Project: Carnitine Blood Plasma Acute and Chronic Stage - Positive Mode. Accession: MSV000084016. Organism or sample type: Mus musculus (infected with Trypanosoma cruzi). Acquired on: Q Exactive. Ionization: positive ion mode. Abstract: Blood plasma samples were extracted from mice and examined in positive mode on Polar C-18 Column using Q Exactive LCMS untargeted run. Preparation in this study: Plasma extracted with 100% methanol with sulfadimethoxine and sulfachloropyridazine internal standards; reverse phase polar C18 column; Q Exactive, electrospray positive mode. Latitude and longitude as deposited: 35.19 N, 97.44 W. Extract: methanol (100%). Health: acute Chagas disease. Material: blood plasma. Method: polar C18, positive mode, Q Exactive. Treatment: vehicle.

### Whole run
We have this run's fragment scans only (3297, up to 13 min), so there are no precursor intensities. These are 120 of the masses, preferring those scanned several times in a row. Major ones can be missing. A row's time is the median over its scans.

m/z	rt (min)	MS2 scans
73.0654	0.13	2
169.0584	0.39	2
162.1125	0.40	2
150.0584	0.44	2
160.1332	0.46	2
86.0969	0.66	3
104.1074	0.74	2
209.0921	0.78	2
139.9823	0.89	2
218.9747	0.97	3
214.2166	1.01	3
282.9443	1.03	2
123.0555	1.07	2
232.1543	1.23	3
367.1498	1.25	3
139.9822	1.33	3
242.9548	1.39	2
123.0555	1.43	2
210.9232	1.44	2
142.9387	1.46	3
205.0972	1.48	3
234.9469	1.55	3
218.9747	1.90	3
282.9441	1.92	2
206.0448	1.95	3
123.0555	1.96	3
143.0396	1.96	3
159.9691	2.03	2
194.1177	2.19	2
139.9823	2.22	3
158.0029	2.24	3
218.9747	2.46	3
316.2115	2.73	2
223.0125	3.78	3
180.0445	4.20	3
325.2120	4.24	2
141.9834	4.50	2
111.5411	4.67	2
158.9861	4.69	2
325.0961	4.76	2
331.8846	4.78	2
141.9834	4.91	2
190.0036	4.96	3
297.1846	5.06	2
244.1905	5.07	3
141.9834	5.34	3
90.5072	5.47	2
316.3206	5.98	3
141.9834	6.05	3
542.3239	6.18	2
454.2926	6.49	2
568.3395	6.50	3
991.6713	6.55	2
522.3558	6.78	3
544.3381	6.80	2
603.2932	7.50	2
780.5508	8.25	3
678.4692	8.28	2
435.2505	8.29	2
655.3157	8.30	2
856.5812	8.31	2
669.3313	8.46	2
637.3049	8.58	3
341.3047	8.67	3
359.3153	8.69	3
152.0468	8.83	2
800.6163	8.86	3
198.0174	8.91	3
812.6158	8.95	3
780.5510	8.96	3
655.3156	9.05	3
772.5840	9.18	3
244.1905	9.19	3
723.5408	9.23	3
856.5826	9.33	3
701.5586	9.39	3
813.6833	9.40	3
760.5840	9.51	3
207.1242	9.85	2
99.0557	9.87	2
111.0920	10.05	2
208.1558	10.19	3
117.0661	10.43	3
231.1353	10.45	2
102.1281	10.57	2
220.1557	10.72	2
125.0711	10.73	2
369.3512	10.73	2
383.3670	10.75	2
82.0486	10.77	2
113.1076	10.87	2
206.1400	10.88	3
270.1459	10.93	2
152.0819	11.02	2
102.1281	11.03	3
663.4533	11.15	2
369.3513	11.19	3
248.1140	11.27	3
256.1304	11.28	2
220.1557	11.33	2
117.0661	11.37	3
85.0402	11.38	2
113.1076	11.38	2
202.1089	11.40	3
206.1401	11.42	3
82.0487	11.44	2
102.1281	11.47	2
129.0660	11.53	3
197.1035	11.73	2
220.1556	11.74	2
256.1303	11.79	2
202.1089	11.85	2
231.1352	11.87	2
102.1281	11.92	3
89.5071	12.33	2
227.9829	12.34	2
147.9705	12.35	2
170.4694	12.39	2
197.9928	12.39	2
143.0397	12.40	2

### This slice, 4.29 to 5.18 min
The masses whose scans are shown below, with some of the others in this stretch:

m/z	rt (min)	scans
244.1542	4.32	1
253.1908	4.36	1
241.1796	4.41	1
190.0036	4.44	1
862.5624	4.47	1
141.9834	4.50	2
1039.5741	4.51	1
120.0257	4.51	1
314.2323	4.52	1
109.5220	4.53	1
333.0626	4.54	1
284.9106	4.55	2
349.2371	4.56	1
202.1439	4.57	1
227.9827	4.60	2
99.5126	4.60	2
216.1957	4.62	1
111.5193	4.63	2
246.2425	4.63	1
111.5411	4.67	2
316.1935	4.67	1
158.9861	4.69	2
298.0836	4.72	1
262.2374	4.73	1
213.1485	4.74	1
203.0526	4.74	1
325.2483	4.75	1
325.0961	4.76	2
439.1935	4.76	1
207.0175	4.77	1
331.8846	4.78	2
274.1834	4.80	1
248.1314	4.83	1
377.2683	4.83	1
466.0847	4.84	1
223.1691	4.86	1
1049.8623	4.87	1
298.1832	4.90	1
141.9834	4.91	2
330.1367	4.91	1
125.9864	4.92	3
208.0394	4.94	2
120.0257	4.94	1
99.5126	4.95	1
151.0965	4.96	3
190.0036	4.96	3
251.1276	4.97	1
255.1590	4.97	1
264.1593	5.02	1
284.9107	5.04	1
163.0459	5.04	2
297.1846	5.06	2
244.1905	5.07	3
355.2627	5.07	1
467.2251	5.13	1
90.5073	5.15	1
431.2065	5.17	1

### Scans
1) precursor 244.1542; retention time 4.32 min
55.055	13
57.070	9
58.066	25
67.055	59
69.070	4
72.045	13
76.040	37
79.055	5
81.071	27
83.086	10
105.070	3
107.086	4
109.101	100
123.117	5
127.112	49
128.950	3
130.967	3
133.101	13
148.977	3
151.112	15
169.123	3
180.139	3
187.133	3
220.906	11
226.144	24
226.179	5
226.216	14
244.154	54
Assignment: Ion formula C12H22NO4+; adduct and structure open. Estimated probability 1.00. Class: Carboxylic acids and derivatives.
Peak formulas, by exact mass: 244.154: C12H22NO4+ (precursor) | 226.144: C12H20NO3+ (loss of H2O) | 151.112: C10H15O+ (loss of C2H7NO3) | 133.101: C10H13+ | 127.112: C8H15O+ | 123.117: C9H15+ | 109.101: C8H13+ | 107.086: C8H11+ | 83.086: C6H11+ | 81.071: C6H9+ | 79.055: C6H7+ | 76.040: C2H6NO2+ | 72.045: C3H6NO+ | 69.070: C5H9+ | 67.055: C5H7+ | 58.066: C3H8N+ | 57.070: C4H9+ | 55.055: C4H7+

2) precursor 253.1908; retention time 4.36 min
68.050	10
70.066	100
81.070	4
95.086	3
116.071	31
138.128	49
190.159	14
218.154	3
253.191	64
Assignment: Tentative composition C14H25N2O2+. Estimated probability 0.74. Class: Carboxylic acids and derivatives.
Peak formulas, by exact mass: 253.191: C14H25N2O2+ (precursor) | 190.159: C13H20N+ (loss of CH5NO2) | 138.128: C9H16N+ | 116.071: C5H10NO2+ | 70.066: C4H8N+ | 68.050: C4H6N+

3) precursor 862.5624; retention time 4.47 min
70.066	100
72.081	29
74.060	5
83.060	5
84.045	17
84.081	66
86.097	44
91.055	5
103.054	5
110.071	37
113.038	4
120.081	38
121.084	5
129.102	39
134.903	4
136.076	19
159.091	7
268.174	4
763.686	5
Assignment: Low-mass fragments fit 159.091 C10H11N2+, 120.081 C8H10N+, 110.071 C5H8N3+, 86.097 C5H12N+, 84.081 C5H10N+, 84.045 C4H6NO+, 74.060 C3H8NO+, 72.081 C4H10N+, 70.066 C4H8N+. Formula: undetermined. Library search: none.

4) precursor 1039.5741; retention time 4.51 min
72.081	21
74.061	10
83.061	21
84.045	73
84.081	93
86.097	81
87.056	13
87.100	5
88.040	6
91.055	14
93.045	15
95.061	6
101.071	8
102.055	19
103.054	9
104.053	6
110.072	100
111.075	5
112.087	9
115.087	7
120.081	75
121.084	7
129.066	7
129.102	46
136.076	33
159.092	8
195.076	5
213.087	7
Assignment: Tentative composition C49H76N13O12+. What was isolated is the M+1 isotope of that ion. Estimated probability 0.62.

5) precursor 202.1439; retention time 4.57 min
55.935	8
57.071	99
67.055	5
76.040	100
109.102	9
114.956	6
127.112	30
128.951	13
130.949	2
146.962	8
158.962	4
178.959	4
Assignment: Level 2: Capryloylglycine | C10H19NO3 | [M+H]+ | CCCCCCCC(O)=NCC(=O)O. Belongs to Carboxylic acids and derivatives.
Peak formulas, by exact mass: 127.112: C8H15O+ (loss of C2H5NO2) | 109.102: C8H13+ (loss of C2H7NO3) | 76.040: C2H6NO2+ | 67.055: C5H7+ | 57.071: C4H9+ from *CCCC

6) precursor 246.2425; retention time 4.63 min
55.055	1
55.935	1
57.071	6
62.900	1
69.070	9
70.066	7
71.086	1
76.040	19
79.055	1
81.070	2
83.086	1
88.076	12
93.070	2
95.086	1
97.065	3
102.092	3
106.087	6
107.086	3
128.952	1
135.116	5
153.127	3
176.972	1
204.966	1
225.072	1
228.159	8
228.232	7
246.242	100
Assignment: Ion formula C14H32NO2+; adduct and structure open. Estimated probability 1.00. Class: Fatty Acyls.
Peak formulas, by exact mass: 246.242: C14H32NO2+ (precursor) | 228.232: C14H30NO+ (loss of H2O) | 135.116: C10H15+ | 107.086: C8H11+ | 97.065: C6H9O+ | 95.086: C7H11+ | 93.070: C7H9+ | 83.086: C6H11+ | 81.070: C6H9+ | 79.055: C6H7+ | 71.086: C5H11+ | 69.070: C5H9+ | 57.071: C4H9+ | 55.055: C4H7+

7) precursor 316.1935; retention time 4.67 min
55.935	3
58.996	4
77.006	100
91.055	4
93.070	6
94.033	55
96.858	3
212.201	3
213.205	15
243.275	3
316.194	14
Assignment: Ion formula C16H30NO3S+; adduct and structure open. Estimated probability 0.92.
Peak formulas, by exact mass: 316.194: C16H30NO3S+ (precursor) | 94.033: C2H8NOS+ | 93.070: C7H9+ | 91.055: C7H7+ | 77.006: C2H5OS+

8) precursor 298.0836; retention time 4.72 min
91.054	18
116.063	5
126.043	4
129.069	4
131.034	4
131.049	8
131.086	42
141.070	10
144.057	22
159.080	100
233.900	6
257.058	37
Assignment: Low-mass fragments fit 141.070 C11H9+, 131.086 C10H11+, 91.054 C7H7+. Ranked ion formulas (unconfirmed): C13H17NO5P+, score 0.11. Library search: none.

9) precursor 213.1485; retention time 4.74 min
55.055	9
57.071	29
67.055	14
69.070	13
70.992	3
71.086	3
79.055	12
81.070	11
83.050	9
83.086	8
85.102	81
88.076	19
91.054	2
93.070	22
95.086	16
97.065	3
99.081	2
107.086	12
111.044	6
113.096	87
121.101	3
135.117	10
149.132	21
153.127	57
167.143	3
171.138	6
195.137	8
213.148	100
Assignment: Ion formula C12H21O3+; adduct and structure open. Estimated probability 0.99.
Peak formulas, by exact mass: 213.148: C12H21O3+ (precursor) | 171.138: C10H19O2+ (loss of C2H2O) | 153.127: C10H17O+ (loss of C2H4O2) | 149.132: C11H17+ (loss of CH2O2 + H2O) | 135.117: C10H15+ (loss of C2H6O3) | 113.096: C7H13O+ | 111.044: C6H7O2+ | 107.086: C8H11+ | 95.086: C7H11+ | 93.070: C7H9+ | 85.102: C6H13+ | 83.086: C6H11+ | 83.050: C5H7O+ | 81.070: C6H9+ | 79.055: C6H7+ | 69.070: C5H9+ | 67.055: C5H7+ | 57.071: C4H9+ | 55.055: C4H7+

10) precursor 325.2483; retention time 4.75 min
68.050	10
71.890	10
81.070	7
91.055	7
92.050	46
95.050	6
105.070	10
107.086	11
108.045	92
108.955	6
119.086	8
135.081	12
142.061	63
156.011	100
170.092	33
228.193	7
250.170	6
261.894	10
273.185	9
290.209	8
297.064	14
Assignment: Low-mass fragments fit 119.086 C9H11+, 108.045 C6H6NO+, 107.086 C8H11+, 105.070 C8H9+, 95.050 C6H7O+, 92.050 C6H6N+, 91.055 C7H7+, 81.070 C6H9+, 68.050 C4H6N+. Formula: undetermined. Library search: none.

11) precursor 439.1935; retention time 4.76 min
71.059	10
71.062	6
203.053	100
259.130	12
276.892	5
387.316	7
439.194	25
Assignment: Tentative composition C20H32NaO9+. Estimated probability 0.80.
Peak formulas, by exact mass: 439.194: C20H32NaO9+ (precursor) | 259.130: C14H20NaO3+ | 203.053: C6H12NaO6+

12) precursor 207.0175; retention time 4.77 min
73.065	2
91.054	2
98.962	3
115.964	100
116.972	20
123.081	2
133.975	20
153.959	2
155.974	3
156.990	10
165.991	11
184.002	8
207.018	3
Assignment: Likely inorganic or metal-containing ion. Estimated probability 0.80.

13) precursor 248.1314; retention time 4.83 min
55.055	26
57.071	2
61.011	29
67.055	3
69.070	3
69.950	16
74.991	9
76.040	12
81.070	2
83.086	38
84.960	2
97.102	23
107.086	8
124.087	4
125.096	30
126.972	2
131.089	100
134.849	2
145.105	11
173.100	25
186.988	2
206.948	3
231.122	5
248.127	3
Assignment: Likely formula C11H21NO3S ([M+H]+, ion C11H22NO3S+). Estimated probability 0.98. Class: Carboxylic acids and derivatives.
Peak formulas, by exact mass: 173.100: C9H17OS+ (loss of C2H5NO2) | 145.105: C8H17S+ | 131.089: C7H15S+ | 125.096: C8H13O+ | 107.086: C8H11+ | 97.102: C7H13+ | 83.086: C6H11+ | 76.040: C2H6NO2+ | 74.991: C2H3OS+ | 61.011: C2H5S+ | 55.055: C4H7+
Structure candidates for C11H21NO3S [M+H]+, most likely first: CCCCCC(CC(=O)NCC(=O)O)SC (in silico), p=17% | something else, p=83%

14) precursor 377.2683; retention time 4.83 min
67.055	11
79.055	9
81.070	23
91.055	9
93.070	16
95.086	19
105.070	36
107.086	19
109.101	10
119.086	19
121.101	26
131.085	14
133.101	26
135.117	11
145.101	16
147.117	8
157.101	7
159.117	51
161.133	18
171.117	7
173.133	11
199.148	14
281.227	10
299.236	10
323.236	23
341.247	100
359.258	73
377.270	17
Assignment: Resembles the [M+H-H2O]+ spectrum of cholic acid (CC(CCC(=O)O)C1CCC2C3C(O)CC4CC(O)CCC4(C)C3CC(O)C12C, m/z 391.2843); the precursor differs by -CH2. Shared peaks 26, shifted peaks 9. Ion formula C23H37O4+. The link is tentative.
Peak formulas, by exact mass: 377.270: C23H37O4+ (precursor) | 359.258: C23H35O3+ (loss of H2O) | 341.247: C23H33O2+ (loss of 2 H2O) | 199.148: C15H19+ | 173.133: C13H17+ | 171.117: C13H15+ | 161.133: C12H17+ | 159.117: C12H15+ | 157.101: C12H13+ | 147.117: C11H15+ | 145.101: C11H13+ | 135.117: C10H15+ | 133.101: C10H13+ | 131.085: C10H11+ | 121.101: C9H13+ | 119.086: C9H11+ | 109.101: C8H13+ | 107.086: C8H11+ | 105.070: C8H9+ | 95.086: C7H11+ | 93.070: C7H9+ | 91.055: C7H7+ | 81.070: C6H9+ | 79.055: C6H7+ | 67.055: C5H7+

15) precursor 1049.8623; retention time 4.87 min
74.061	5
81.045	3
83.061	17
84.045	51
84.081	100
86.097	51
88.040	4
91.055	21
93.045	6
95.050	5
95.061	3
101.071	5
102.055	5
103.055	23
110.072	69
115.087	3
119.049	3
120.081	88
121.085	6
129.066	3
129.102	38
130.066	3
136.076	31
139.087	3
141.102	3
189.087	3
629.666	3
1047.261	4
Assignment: Low-mass fragments fit 136.076 C8H10NO+, 129.102 C6H13N2O+, 120.081 C8H10N+, 110.072 C5H8N3+, 103.055 C8H7+, 93.045 C5H5N2+, 91.055 C7H7+, 86.097 C5H12N+, 84.081 C5H10N+, 84.045 C4H6NO+, 83.061 C4H7N2+. Formula: undetermined. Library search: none.

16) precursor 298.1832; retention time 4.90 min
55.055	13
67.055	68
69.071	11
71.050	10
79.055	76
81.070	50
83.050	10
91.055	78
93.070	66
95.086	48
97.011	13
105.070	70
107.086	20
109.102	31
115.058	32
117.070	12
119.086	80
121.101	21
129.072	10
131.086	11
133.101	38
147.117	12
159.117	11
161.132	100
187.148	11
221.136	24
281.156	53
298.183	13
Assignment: Level 4: C16H28NO2S+.
Peak formulas, by exact mass: 298.183: C16H28NO2S+ (precursor) | 187.148: C14H19+ | 161.132: C12H17+ | 159.117: C12H15+ | 147.117: C11H15+ | 133.101: C10H13+ | 131.086: C10H11+ | 121.101: C9H13+ | 119.086: C9H11+ | 117.070: C9H9+ | 115.058: C6H11S+ | 109.102: C8H13+ | 107.086: C8H11+ | 105.070: C8H9+ | 97.011: C5H5S+ | 95.086: C7H11+ | 93.070: C7H9+ | 91.055: C7H7+ | 83.050: C5H7O+ | 81.070: C6H9+ | 79.055: C6H7+ | 71.050: C4H7O+ | 69.071: C5H9+ | 67.055: C5H7+ | 55.055: C4H7+

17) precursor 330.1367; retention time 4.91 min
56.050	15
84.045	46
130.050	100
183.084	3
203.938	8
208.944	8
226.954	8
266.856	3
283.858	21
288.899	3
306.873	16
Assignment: Low-mass fragments fit 130.050 C5H8NO3+, 84.045 C4H6NO+, 56.050 C3H6N+. Ranked ion formulas (unconfirmed): C15H24NO5S+, score 0.39. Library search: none.

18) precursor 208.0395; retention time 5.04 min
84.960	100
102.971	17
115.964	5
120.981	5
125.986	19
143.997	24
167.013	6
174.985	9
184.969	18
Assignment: Probably not a sample metabolite as such: calcium adduct ion, CaC7H10N3O2+. Estimated probability 0.66.

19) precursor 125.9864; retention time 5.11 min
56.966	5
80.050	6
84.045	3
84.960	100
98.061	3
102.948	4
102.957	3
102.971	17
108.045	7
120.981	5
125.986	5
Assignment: Probably not a sample metabolite as such: calcium adduct ion, CaC3H4NO2+. Estimated probability 0.65.

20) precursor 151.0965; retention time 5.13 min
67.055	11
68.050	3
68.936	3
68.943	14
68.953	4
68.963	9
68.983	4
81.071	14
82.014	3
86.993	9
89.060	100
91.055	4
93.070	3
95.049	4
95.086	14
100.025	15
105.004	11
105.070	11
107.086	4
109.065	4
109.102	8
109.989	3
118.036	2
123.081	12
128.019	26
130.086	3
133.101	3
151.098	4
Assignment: Likely Triethylene glycol, OCCOCCOCCO (C6H14O4, [M+H]+).

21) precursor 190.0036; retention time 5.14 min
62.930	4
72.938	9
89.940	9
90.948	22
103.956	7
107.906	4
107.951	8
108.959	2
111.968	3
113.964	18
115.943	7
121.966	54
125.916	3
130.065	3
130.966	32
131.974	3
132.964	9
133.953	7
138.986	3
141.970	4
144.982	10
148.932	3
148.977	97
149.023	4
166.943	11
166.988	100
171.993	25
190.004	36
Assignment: Likely inorganic or metal-containing ion. Estimated probability 0.80.

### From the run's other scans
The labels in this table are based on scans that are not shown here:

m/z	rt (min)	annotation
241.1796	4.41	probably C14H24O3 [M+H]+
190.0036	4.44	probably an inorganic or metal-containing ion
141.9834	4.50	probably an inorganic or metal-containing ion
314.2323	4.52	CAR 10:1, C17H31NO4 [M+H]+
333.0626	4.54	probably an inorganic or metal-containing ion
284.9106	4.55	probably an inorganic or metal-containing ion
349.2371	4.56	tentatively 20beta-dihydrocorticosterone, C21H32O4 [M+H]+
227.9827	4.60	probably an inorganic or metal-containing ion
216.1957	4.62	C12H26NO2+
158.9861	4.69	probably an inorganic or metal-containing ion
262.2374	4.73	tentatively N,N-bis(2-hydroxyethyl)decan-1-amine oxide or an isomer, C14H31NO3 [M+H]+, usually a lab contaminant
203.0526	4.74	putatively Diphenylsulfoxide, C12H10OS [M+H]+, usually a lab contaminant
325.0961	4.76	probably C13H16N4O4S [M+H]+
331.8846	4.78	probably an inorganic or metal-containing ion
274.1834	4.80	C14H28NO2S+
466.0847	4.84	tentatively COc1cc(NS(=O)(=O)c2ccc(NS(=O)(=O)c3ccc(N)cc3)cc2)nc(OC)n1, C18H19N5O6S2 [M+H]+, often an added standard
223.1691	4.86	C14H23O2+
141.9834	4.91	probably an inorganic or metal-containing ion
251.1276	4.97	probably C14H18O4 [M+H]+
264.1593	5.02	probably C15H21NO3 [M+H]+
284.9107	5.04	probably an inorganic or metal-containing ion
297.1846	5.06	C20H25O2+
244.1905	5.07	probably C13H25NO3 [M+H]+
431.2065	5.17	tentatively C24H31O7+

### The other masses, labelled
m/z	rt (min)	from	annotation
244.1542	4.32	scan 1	C12H22NO4+
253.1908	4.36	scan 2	tentatively C14H25N2O2+
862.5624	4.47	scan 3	unknown
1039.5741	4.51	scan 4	perhaps an isotope peak of C49H76N13O12+
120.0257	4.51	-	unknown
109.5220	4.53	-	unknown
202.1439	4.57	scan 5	putatively Capryloylglycine, C10H19NO3 [M+H]+
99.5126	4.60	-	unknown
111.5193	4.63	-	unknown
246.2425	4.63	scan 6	C14H32NO2+
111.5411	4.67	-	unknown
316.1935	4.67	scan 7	C16H30NO3S+
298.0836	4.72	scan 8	unknown
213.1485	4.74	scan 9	C12H21O3+
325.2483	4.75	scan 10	unknown
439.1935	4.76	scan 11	tentatively C20H32NaO9+
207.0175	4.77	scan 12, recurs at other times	probably an inorganic or metal-containing ion (perhaps background, or a peak's tail)
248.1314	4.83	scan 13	probably C11H21NO3S [M+H]+
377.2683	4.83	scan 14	C23H37O4+
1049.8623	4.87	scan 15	unknown
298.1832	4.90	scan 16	C16H28NO2S+
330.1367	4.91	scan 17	unknown
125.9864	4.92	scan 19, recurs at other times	probably a calcium adduct ion (perhaps background, or a peak's tail)
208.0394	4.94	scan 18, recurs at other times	probably a calcium adduct ion (perhaps background, or a peak's tail)
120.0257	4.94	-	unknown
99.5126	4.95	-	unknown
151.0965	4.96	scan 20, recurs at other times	likely Triethylene glycol, C6H14O4 [M+H]+, usually a lab contaminant (perhaps background, or a peak's tail)
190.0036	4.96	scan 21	probably an inorganic or metal-containing ion
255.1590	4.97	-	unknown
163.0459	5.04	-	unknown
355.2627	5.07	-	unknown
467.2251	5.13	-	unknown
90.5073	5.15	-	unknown